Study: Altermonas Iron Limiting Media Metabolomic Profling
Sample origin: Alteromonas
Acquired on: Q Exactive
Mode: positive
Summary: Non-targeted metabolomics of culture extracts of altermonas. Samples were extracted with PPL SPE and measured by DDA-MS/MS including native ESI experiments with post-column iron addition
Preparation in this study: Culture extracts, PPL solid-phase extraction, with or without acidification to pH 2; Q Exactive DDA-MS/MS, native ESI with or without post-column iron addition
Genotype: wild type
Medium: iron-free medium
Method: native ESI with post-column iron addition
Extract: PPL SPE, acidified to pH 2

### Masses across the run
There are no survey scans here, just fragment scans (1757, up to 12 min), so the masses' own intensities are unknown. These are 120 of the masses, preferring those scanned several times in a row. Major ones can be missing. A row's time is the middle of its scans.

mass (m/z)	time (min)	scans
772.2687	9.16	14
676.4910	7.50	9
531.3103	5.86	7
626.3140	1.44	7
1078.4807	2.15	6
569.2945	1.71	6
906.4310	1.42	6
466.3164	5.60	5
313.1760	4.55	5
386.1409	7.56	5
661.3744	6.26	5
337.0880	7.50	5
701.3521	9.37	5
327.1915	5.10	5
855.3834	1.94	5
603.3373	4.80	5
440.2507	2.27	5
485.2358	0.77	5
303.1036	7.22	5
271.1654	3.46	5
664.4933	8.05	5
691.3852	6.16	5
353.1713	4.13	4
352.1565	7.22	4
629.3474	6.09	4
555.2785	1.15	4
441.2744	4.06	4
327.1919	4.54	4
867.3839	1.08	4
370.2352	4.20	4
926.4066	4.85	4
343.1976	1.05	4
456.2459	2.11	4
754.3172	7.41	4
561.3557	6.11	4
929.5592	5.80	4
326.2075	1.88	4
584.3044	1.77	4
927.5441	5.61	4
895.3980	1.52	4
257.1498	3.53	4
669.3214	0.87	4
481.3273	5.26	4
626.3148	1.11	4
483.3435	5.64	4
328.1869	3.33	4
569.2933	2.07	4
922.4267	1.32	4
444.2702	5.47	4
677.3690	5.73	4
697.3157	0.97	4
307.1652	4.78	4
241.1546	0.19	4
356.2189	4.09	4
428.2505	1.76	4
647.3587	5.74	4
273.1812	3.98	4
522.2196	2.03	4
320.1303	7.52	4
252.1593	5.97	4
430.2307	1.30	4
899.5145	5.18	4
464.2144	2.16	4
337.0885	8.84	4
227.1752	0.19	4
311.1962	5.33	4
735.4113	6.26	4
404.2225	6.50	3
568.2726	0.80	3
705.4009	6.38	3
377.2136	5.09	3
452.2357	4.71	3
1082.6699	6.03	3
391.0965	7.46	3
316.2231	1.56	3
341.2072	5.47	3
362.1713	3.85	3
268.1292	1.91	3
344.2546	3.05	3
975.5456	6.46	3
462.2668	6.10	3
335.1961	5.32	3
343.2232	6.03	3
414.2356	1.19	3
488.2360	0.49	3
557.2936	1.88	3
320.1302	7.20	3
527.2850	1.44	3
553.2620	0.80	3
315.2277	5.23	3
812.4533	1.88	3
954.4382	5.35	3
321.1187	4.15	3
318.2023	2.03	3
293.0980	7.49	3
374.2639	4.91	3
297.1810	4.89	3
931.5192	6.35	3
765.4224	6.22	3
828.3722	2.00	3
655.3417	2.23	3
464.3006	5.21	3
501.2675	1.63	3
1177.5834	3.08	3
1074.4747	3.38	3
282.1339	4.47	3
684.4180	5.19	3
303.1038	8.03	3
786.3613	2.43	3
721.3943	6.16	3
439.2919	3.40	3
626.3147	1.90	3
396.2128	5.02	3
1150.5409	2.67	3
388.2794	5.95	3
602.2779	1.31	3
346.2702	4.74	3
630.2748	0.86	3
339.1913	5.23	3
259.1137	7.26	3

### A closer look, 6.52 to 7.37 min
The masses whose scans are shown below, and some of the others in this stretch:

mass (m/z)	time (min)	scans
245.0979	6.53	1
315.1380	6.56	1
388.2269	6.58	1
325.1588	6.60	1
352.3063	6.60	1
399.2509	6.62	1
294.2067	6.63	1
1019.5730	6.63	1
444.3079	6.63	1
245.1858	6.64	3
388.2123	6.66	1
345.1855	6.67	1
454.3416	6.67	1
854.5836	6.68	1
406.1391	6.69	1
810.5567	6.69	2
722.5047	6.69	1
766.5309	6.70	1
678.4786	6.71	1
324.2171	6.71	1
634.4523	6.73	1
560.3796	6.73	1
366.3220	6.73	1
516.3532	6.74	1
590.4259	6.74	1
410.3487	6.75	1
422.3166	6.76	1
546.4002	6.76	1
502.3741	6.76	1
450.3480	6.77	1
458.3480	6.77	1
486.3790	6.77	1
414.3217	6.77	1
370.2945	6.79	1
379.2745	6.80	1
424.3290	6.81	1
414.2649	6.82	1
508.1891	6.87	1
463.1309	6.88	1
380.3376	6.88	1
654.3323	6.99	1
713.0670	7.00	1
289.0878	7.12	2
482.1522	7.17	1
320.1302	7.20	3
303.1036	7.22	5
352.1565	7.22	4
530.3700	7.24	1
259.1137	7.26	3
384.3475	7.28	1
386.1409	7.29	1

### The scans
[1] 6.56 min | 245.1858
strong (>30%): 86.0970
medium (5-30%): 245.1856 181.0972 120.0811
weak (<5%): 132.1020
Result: Likely formula C12H24N2O3 ([M+H]+, ion C12H25N2O3+). (p = 1.00). Likely class: Carboxylic acids and derivatives.
Peak formulas, by exact mass: m/z 245.1856 C12H25N2O3+ (precursor); m/z 132.1020 C6H14NO2+; m/z 120.0811 C8H10N+; m/z 86.0970 C5H12N+

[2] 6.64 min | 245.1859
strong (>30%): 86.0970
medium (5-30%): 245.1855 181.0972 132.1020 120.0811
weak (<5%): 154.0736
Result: Likely formula C12H24N2O3 ([M+H]+, ion C12H25N2O3+). (p = 1.00).
Peak formulas, by exact mass: m/z 245.1855 C12H25N2O3+ (precursor); m/z 132.1020 C6H14NO2+; m/z 120.0811 C8H10N+; m/z 86.0970 C5H12N+

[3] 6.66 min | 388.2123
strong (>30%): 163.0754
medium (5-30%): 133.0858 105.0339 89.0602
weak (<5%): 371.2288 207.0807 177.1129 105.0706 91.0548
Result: Best ion formula, uncertain: C22H30NO5+. (p = 0.71).
Peak formulas, by exact mass: m/z 207.0807 C15H11O+; m/z 163.0754 C10H11O2+; m/z 105.0706 C8H9+; m/z 105.0339 C7H5O+; m/z 91.0548 C7H7+

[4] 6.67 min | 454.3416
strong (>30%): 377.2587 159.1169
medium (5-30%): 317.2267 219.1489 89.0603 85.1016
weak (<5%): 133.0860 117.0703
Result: By mass alone: 159.1169 C12H15+, 89.0603 C4H9O2+, 85.1016 C6H13+. Candidate ion formulas, none certain: C28H44N3O2+ 0.18.

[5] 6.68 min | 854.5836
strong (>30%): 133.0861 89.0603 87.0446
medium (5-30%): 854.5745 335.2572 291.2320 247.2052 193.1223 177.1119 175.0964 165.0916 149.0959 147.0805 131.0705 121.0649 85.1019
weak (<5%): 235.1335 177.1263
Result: Tentatively CCCCCCCCCc1ccc(OCCOCCOCCOCCOCCOCCOCCOCCOCCOCCOCCOCCOCCOCCO)cc1 or a related isomer (C43H80O15, [M+NH4]+). (p = 0.52).
Chance of each structure for C43H80O15 [M+NH4]+: CCCCCCCCCc1ccc(OCCOCCOCCOCCOCCOCCOCCOCCOCCOCCOCCOCCOCCOCCO)cc1 33%; CCC(C)CCC(CC)c1ccc(OCCOCCOCCOCCOCCOCCOCCOCCOCCOCCOCCOCCOCCOCCO)cc1 6%; CCCCCCC(C)(C)c1ccc(OCCOCCOCCOCCOCCOCCOCCOCCOCCOCCOCCOCCOCCOCCO)cc1 4%; not listed 57%
Peak formulas, by exact mass: m/z 854.5745 C43H84NO15+ (precursor); m/z 335.2572 C21H35O3+; m/z 291.2320 C19H31O2+; m/z 247.2052 C17H27O+; m/z 235.1335 C14H19O3+; m/z 193.1223 C12H17O2+; m/z 177.1119 C8H17O4+; m/z 175.0964 C8H15O4+; m/z 165.0916 C10H13O2+; m/z 149.0959 C10H13O+; m/z 147.0805 C10H11O+; m/z 133.0861 C6H13O3+; m/z 131.0705 C6H11O3+; m/z 121.0649 C8H9O+; m/z 89.0603 C4H9O2+; m/z 87.0446 C4H7O2+; m/z 85.1019 C6H13+

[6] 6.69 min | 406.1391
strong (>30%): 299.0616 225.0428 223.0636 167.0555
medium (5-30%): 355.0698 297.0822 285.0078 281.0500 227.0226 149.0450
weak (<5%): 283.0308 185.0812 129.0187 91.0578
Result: Likely siloxane background ion. (p = 0.95)

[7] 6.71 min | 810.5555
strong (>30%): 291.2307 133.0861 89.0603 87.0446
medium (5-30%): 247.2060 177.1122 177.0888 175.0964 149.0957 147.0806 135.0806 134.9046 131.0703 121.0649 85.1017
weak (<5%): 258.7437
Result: Tentatively CCCCCCCCCc1ccc(OCCOCCOCCOCCOCCOCCOCCOCCOCCOCCOCCOCCOCCO)cc1 or a related isomer (C41H76O14, [M+NH4]+). (p = 0.52).
Chance of each structure for C41H76O14 [M+NH4]+: CCCCCCCCCc1ccc(OCCOCCOCCOCCOCCOCCOCCOCCOCCOCCOCCOCCOCCO)cc1 23%; CCCCCCC(C)(C)c1ccc(OCCOCCOCCOCCOCCOCCOCCOCCOCCOCCOCCOCCOCCO)cc1 5%; CCC(C)CCC(CC)c1ccc(OCCOCCOCCOCCOCCOCCOCCOCCOCCOCCOCCOCCOCCO)cc1 5%; CCCCCC(C)(CC)c1ccc(OCCOCCOCCOCCOCCOCCOCCOCCOCCOCCOCCOCCOCCO)cc1 3%; not listed 64%
Peak formulas, by exact mass: m/z 291.2307 C19H31O2+; m/z 247.2060 C17H27O+; m/z 177.1122 C8H17O4+; m/z 175.0964 C8H15O4+; m/z 149.0957 C10H13O+; m/z 147.0806 C10H11O+; m/z 135.0806 C9H11O+; m/z 133.0861 C6H13O3+; m/z 131.0703 C6H11O3+; m/z 121.0649 C8H9O+; m/z 89.0603 C4H9O2+; m/z 87.0446 C4H7O2+; m/z 85.1017 C6H13+

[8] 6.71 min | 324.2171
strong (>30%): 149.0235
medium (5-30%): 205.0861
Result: Tentatively 2-O-(3-methylbutyl) 1-O-pentyl benzene-1,2-dicarboxylate, CCCCCOC(=O)c1ccccc1C(=O)OCCC(C)C or a related isomer (C18H26O4, [M+NH4]+). (p = 0.51).
Peak formulas, by exact mass: m/z 149.0235 C8H5O3+

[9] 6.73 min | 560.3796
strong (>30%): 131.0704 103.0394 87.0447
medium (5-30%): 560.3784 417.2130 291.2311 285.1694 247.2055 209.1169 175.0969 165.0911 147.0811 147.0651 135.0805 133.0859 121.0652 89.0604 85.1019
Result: Tentatively CCCCCCCCCc1ccc(OCCOCCOCCOCCOCCOCCOCC(=O)O)cc1 or a related isomer (C29H50O9, [M+NH4]+). (p = 0.52).
Chance of each structure for C29H50O9 [M+NH4]+: CCCCCCCCCc1ccc(OCCOCCOCCOCCOCCOCCOCC(=O)O)cc1 36%; CCC(C)CCC(CC)c1ccc(OCCOCCOCCOCCOCCOCCOCC(=O)O)cc1 8%; not listed 56%
Peak formulas, by exact mass: m/z 560.3784 C29H54NO9+ (precursor); m/z 417.2130 C20H33O9+; m/z 291.2311 C19H31O2+; m/z 285.1694 C15H25O5+; m/z 247.2055 C17H27O+; m/z 209.1169 C12H17O3+; m/z 175.0969 C8H15O4+; m/z 165.0911 C10H13O2+; m/z 147.0811 C10H11O+; m/z 147.0651 C6H11O4+; m/z 135.0805 C9H11O+; m/z 133.0859 C6H13O3+; m/z 131.0704 C6H11O3+; m/z 121.0652 C8H9O+; m/z 103.0394 C4H7O3+; m/z 89.0604 C4H9O2+; m/z 87.0447 C4H7O2+; m/z 85.1019 C6H13+

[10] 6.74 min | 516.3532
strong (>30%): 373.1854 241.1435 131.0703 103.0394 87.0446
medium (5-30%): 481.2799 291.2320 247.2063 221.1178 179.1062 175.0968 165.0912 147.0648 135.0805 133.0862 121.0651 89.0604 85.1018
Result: Tentatively CCCCCCCCCc1ccc(OCCOCCOCCOCCOCCOCC(=O)O)cc1 or a related isomer (C27H46O8, [M+NH4]+). (p = 0.52).
Chance of each structure for C27H46O8 [M+NH4]+: CCCCCCCCCc1ccc(OCCOCCOCCOCCOCCOCC(=O)O)cc1 42%; CCC(C)CCC(CC)c1ccc(OCCOCCOCCOCCOCCOCC(=O)O)cc1 8%; not listed 50%
Peak formulas, by exact mass: m/z 373.1854 C18H29O8+; m/z 291.2320 C19H31O2+; m/z 247.2063 C17H27O+; m/z 241.1435 C13H21O4+; m/z 221.1178 C13H17O3+; m/z 179.1062 C11H15O2+; m/z 175.0968 C8H15O4+; m/z 165.0912 C10H13O2+; m/z 147.0648 C6H11O4+; m/z 135.0805 C9H11O+; m/z 131.0703 C6H11O3+; m/z 121.0651 C8H9O+; m/z 103.0394 C4H7O3+; m/z 87.0446 C4H7O2+; m/z 85.1018 C6H13+

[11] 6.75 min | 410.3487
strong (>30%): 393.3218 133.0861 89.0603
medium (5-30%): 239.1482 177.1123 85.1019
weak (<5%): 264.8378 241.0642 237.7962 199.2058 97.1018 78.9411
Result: Tentatively 2-[2-[2-[2-(2-undecoxyethoxy)ethoxy]ethoxy]ethoxy]ethanol, CCCCCCCCCCCOCCOCCOCCOCCOCCO or a related isomer (C21H44O6, [M+NH4]+). (p = 0.66).
Peak formulas, by exact mass: m/z 393.3218 C21H45O6+; m/z 239.1482 C10H23O6+; m/z 199.2058 C13H27O+; m/z 85.1019 C6H13+

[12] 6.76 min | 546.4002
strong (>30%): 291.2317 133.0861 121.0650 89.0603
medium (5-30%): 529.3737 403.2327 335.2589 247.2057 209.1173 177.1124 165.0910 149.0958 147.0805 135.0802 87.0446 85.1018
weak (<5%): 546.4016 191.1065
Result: Tentatively CCCCCCCCCc1ccc(OCCOCCOCCOCCOCCOCCOCCO)cc1 or a related isomer (C29H52O8, [M+NH4]+). (p = 0.52).
Chance of each structure for C29H52O8 [M+NH4]+: CCCCCCCCCc1ccc(OCCOCCOCCOCCOCCOCCOCCO)cc1 22%; CCCCCCC(C)(C)c1ccc(OCCOCCOCCOCCOCCOCCOCCO)cc1 18%; not listed 60%
Peak formulas, by exact mass: m/z 546.4016 C29H56NO8+ (precursor); m/z 529.3737 C29H53O8+; m/z 403.2327 C20H35O8+; m/z 291.2317 C19H31O2+; m/z 247.2057 C17H27O+; m/z 209.1173 C12H17O3+; m/z 191.1065 C12H15O2+; m/z 165.0910 C10H13O2+; m/z 149.0958 C10H13O+; m/z 147.0805 C10H11O+; m/z 135.0802 C9H11O+; m/z 121.0650 C8H9O+; m/z 87.0446 C4H7O2+; m/z 85.1018 C6H13+

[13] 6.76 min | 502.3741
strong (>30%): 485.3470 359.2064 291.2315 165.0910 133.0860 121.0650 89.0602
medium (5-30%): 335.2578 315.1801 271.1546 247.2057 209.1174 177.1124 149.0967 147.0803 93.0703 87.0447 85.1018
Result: Likely formula C27H48O7 ([M+NH4]+, ion C27H52NO7+). (p = 1.00).
Chance of each structure for C27H48O7 [M+NH4]+: CCCCCCC(C)(C)c1ccc(OCCOCCOCCOCCOCCOCCO)cc1 21%; CCCCCCCCCc1ccc(OCCOCCOCCOCCOCCOCCO)cc1 14%; not listed 65%
Peak formulas, by exact mass: m/z 485.3470 C27H49O7+; m/z 359.2064 C18H31O7+; m/z 315.1801 C16H27O6+; m/z 271.1546 C14H23O5+; m/z 247.2057 C17H27O+; m/z 209.1174 C12H17O3+; m/z 165.0910 C10H13O2+; m/z 149.0967 C10H13O+; m/z 147.0803 C10H11O+; m/z 121.0650 C8H9O+; m/z 93.0703 C7H9+; m/z 87.0447 C4H7O2+; m/z 85.1018 C6H13+

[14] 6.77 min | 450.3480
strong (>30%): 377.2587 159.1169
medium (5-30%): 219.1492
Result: Best ion formula, uncertain: C29H44N3O+. (p = 0.68).
Peak formulas, by exact mass: m/z 377.2587 C25H33N2O+; m/z 219.1492 C13H19N2O+; m/z 159.1169 C12H15+

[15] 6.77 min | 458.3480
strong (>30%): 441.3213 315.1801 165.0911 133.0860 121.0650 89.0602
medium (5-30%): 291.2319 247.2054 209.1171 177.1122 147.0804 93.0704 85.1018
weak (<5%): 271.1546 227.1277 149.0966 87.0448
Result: Likely formula C25H44O6 ([M+NH4]+, ion C25H48NO6+). (p = 1.00).
Chance of each structure for C25H44O6 [M+NH4]+: CCCCCCC(C)(C)c1ccc(OCCOCCOCCOCCOCCO)cc1 28%; CCCCCCCCCc1ccc(OCCOCCOCCOCCOCCO)cc1 14%; not listed 58%
Peak formulas, by exact mass: m/z 441.3213 C25H45O6+; m/z 315.1801 C16H27O6+; m/z 271.1546 C14H23O5+; m/z 247.2054 C17H27O+; m/z 227.1277 C12H19O4+; m/z 209.1171 C12H17O3+; m/z 165.0911 C10H13O2+; m/z 147.0804 C10H11O+; m/z 121.0650 C8H9O+; m/z 93.0704 C7H9+; m/z 85.1018 C6H13+

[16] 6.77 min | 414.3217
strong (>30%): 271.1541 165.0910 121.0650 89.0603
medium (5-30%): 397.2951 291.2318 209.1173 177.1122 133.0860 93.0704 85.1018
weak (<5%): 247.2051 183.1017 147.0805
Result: Likely formula C23H40O5 ([M+NH4]+, ion C23H44NO5+). (p = 1.00).
Peak formulas, by exact mass: m/z 397.2951 C23H41O5+; m/z 271.1541 C14H23O5+; m/z 209.1173 C12H17O3+; m/z 165.0910 C10H13O2+; m/z 147.0805 C10H11O+; m/z 121.0650 C8H9O+; m/z 93.0704 C7H9+; m/z 85.1018 C6H13+

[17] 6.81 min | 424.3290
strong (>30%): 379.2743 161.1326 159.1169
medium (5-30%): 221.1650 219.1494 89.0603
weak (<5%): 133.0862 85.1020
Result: By mass alone: 161.1326 C12H17+, 159.1169 C12H15+, 89.0603 C4H9O2+.

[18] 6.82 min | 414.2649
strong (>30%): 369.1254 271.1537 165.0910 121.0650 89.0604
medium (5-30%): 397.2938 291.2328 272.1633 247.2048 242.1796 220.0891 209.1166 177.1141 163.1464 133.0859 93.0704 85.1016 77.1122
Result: By mass alone: 121.0650 C8H9O+, 93.0704 C7H9+, 89.0604 C4H9O2+, 85.1016 C6H13+. Commonly read as 89.0604 (polyethylene glycol unit), though other structures fit.

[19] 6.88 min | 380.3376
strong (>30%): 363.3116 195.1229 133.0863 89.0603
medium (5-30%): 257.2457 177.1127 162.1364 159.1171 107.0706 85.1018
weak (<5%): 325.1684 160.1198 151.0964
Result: Likely 3,6,9,12-Tetraoxatetracosan-1-ol, CCCCCCCCCCCCOCCOCCOCCOCCO or a close isomer (C20H42O5, [M+NH4]+). (p = 0.82). Likely class: Organooxygen compounds.
Peak formulas, by exact mass: m/z 363.3116 C20H43O5+; m/z 195.1229 C8H19O5+; m/z 159.1171 C12H15+; m/z 151.0964 C6H15O4+; m/z 107.0706 C4H11O3+; m/z 85.1018 C6H13+

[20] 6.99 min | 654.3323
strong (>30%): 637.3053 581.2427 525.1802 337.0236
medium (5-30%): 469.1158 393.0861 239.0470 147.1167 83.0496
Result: [M+NH4]+ of C33H50O8P2; best candidate, uncertain: CC(C)(C)c1ccc(OP2(=O)OCC3(CO2)COP(=O)(Oc2ccc(C(C)(C)C)cc2C(C)(C)C)OC3)c(C(C)(C)C)c1. (p = 0.66). Likely class: Organic phosphoric acids and derivatives.
Chance of each structure for C33H50O8P2 [M+NH4]+: CC(C)(C)c1ccc(OP2(=O)OCC3(CO2)COP(=O)(Oc2ccc(C(C)(C)C)cc2C(C)(C)C)OC3)c(C(C)(C)C)c1 66%; not listed 34%
Peak formulas, by exact mass: m/z 637.3053 C33H51O8P2+; m/z 581.2427 C29H43O8P2+; m/z 525.1802 C25H35O8P2+; m/z 469.1158 C21H27O8P2+; m/z 393.0861 C15H23O8P2+; m/z 337.0236 C11H15O8P2+; m/z 239.0470 C11H12O4P+; m/z 147.1167 C11H15+; m/z 83.0496 C5H7O+

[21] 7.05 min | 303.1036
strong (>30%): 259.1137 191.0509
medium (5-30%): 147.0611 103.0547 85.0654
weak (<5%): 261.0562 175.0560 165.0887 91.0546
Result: Precursor loses CO2 to 259.1137. By mass alone: 103.0547 C8H7+, 85.0654 C5H9O+. Candidate ion formulas, none certain: C17H16FO4+ 0.18.

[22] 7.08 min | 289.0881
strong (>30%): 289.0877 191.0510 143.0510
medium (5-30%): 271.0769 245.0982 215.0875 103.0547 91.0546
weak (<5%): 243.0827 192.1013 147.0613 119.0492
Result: Precursor loses C2H2O3 to 215.0875. By mass alone: 103.0547 C8H7+, 91.0546 C7H7+.

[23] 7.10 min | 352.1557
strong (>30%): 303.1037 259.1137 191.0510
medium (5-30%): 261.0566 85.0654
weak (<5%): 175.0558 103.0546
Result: By mass alone: 85.0654 C5H9O+. Candidate ion formulas, none certain: C16H27NNaO4S+ 0.09.

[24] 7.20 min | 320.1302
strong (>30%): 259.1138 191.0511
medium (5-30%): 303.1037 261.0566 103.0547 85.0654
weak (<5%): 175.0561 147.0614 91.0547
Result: Precursor loses NH3 to 303.1037. Candidate ion formulas, none certain: C17H19FNO4+ 0.74. Assuming C17H19FNO4+: assigned product ions: 303.1037 C17H16FO4+, 261.0566 C14H10FO4+, 259.1138 C16H16FO2+, 191.0511 C11H8FO2+, 175.0561 C11H8FO+, 85.0654 C5H9O+.

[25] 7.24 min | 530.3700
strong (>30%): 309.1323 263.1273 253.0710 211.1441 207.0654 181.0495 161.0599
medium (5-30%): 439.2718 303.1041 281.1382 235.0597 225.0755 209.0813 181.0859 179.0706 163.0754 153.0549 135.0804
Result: Likely formula C28H48O8 ([M+NH4]+, ion C28H52NO8+). (p = 0.87).
Peak formulas, by exact mass: m/z 281.1382 C15H21O5+; m/z 263.1273 C15H19O4+; m/z 253.0710 C12H13O6+; m/z 235.0597 C12H11O5+; m/z 225.0755 C11H13O5+; m/z 209.0813 C11H13O4+; m/z 207.0654 C11H11O4+; m/z 181.0859 C10H13O3+; m/z 181.0495 C9H9O4+; m/z 179.0706 C10H11O3+; m/z 163.0754 C10H11O2+; m/z 161.0599 C10H9O2+; m/z 153.0549 C8H9O3+; m/z 135.0804 C9H11O+

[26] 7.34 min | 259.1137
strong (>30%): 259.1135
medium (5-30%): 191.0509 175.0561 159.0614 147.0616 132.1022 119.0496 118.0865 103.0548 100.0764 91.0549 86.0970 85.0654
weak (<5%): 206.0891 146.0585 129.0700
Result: Precursor loses C5H8 to 191.0509. By mass alone: 129.0700 C10H9+, 103.0548 C8H7+, 100.0764 C5H10NO+, 91.0549 C7H7+, 85.0654 C5H9O+. Commonly read as 91.0549 (benzyl or tropylium), though other structures fit. Candidate ion formulas, none certain: C7H19N2O8+ 0.13.

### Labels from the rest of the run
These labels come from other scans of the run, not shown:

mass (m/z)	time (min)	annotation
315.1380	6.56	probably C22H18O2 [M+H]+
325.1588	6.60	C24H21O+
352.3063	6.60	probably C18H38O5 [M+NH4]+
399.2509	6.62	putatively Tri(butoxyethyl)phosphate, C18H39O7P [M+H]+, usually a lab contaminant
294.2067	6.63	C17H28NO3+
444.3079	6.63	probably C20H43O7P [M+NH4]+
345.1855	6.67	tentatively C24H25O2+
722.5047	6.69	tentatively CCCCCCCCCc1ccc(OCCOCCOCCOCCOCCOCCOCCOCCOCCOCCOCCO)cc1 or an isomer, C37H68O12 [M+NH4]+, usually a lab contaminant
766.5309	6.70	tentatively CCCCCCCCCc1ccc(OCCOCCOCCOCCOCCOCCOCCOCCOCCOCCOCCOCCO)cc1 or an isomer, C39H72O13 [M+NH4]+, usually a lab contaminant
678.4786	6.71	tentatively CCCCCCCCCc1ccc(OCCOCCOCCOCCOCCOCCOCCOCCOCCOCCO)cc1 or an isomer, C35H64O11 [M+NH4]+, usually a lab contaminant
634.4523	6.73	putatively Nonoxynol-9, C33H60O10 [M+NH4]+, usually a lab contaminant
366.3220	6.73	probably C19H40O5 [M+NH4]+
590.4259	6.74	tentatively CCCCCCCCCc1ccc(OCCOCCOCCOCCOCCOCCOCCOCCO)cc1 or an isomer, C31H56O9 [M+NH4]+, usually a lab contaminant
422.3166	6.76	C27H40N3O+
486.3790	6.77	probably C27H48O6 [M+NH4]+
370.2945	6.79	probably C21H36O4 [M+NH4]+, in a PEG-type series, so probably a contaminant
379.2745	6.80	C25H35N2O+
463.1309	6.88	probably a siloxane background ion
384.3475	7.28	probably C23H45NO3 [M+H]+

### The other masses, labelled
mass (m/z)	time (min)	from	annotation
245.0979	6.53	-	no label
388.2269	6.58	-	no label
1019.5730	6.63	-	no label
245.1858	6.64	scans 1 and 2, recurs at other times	probably C12H24N2O3 [M+H]+ (perhaps background, or a peak's tail)
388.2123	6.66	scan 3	tentatively C22H30NO5+
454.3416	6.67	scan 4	no label
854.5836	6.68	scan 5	tentatively CCCCCCCCCc1ccc(OCCOCCOCCOCCOCCOCCOCCOCCOCCOCCOCCOCCOCCOCCO)cc1 or an isomer, C43H80O15 [M+NH4]+, usually a lab contaminant
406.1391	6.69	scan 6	probably a siloxane background ion
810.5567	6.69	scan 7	tentatively CCCCCCCCCc1ccc(OCCOCCOCCOCCOCCOCCOCCOCCOCCOCCOCCOCCOCCO)cc1 or an isomer, C41H76O14 [M+NH4]+, usually a lab contaminant
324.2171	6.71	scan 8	tentatively 2-O-(3-methylbutyl) 1-O-pentyl benzene-1,2-dicarboxylate or an isomer, C18H26O4 [M+NH4]+, usually a lab contaminant
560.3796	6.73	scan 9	tentatively CCCCCCCCCc1ccc(OCCOCCOCCOCCOCCOCCOCC(=O)O)cc1 or an isomer, C29H50O9 [M+NH4]+, usually a lab contaminant
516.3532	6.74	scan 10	tentatively CCCCCCCCCc1ccc(OCCOCCOCCOCCOCCOCC(=O)O)cc1 or an isomer, C27H46O8 [M+NH4]+, usually a lab contaminant
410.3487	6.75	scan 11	tentatively 2-[2-[2-[2-(2-undecoxyethoxy)ethoxy]ethoxy]ethoxy]ethanol or an isomer, C21H44O6 [M+NH4]+, usually a lab contaminant
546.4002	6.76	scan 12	tentatively CCCCCCCCCc1ccc(OCCOCCOCCOCCOCCOCCOCCO)cc1 or an isomer, C29H52O8 [M+NH4]+, usually a lab contaminant
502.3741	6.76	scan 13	probably C27H48O7 [M+NH4]+, in a PEG-type series, so probably a contaminant
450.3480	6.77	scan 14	tentatively C29H44N3O+
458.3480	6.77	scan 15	probably C25H44O6 [M+NH4]+, in a PEG-type series, so probably a contaminant
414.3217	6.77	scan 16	probably C23H40O5 [M+NH4]+, in a PEG-type series, so probably a contaminant
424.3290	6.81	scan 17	no label
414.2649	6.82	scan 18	no label
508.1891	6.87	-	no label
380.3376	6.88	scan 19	likely 3,6,9,12-Tetraoxatetracosan-1-ol or an isomer, C20H42O5 [M+NH4]+, usually a lab contaminant
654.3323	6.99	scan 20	tentatively CC(C)(C)c1ccc(OP2(=O)OCC3(CO2)COP(=O)(Oc2ccc(C(C)(C)C)cc2C(C)(C)C)OC3)c(C(C)(C)C)c1, C33H50O8P2 [M+NH4]+, usually a lab contaminant
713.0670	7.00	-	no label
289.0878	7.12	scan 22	no label
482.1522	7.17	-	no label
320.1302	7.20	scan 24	no label
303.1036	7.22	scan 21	no label
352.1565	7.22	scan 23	no label
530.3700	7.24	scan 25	probably C28H48O8 [M+NH4]+
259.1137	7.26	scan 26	no label
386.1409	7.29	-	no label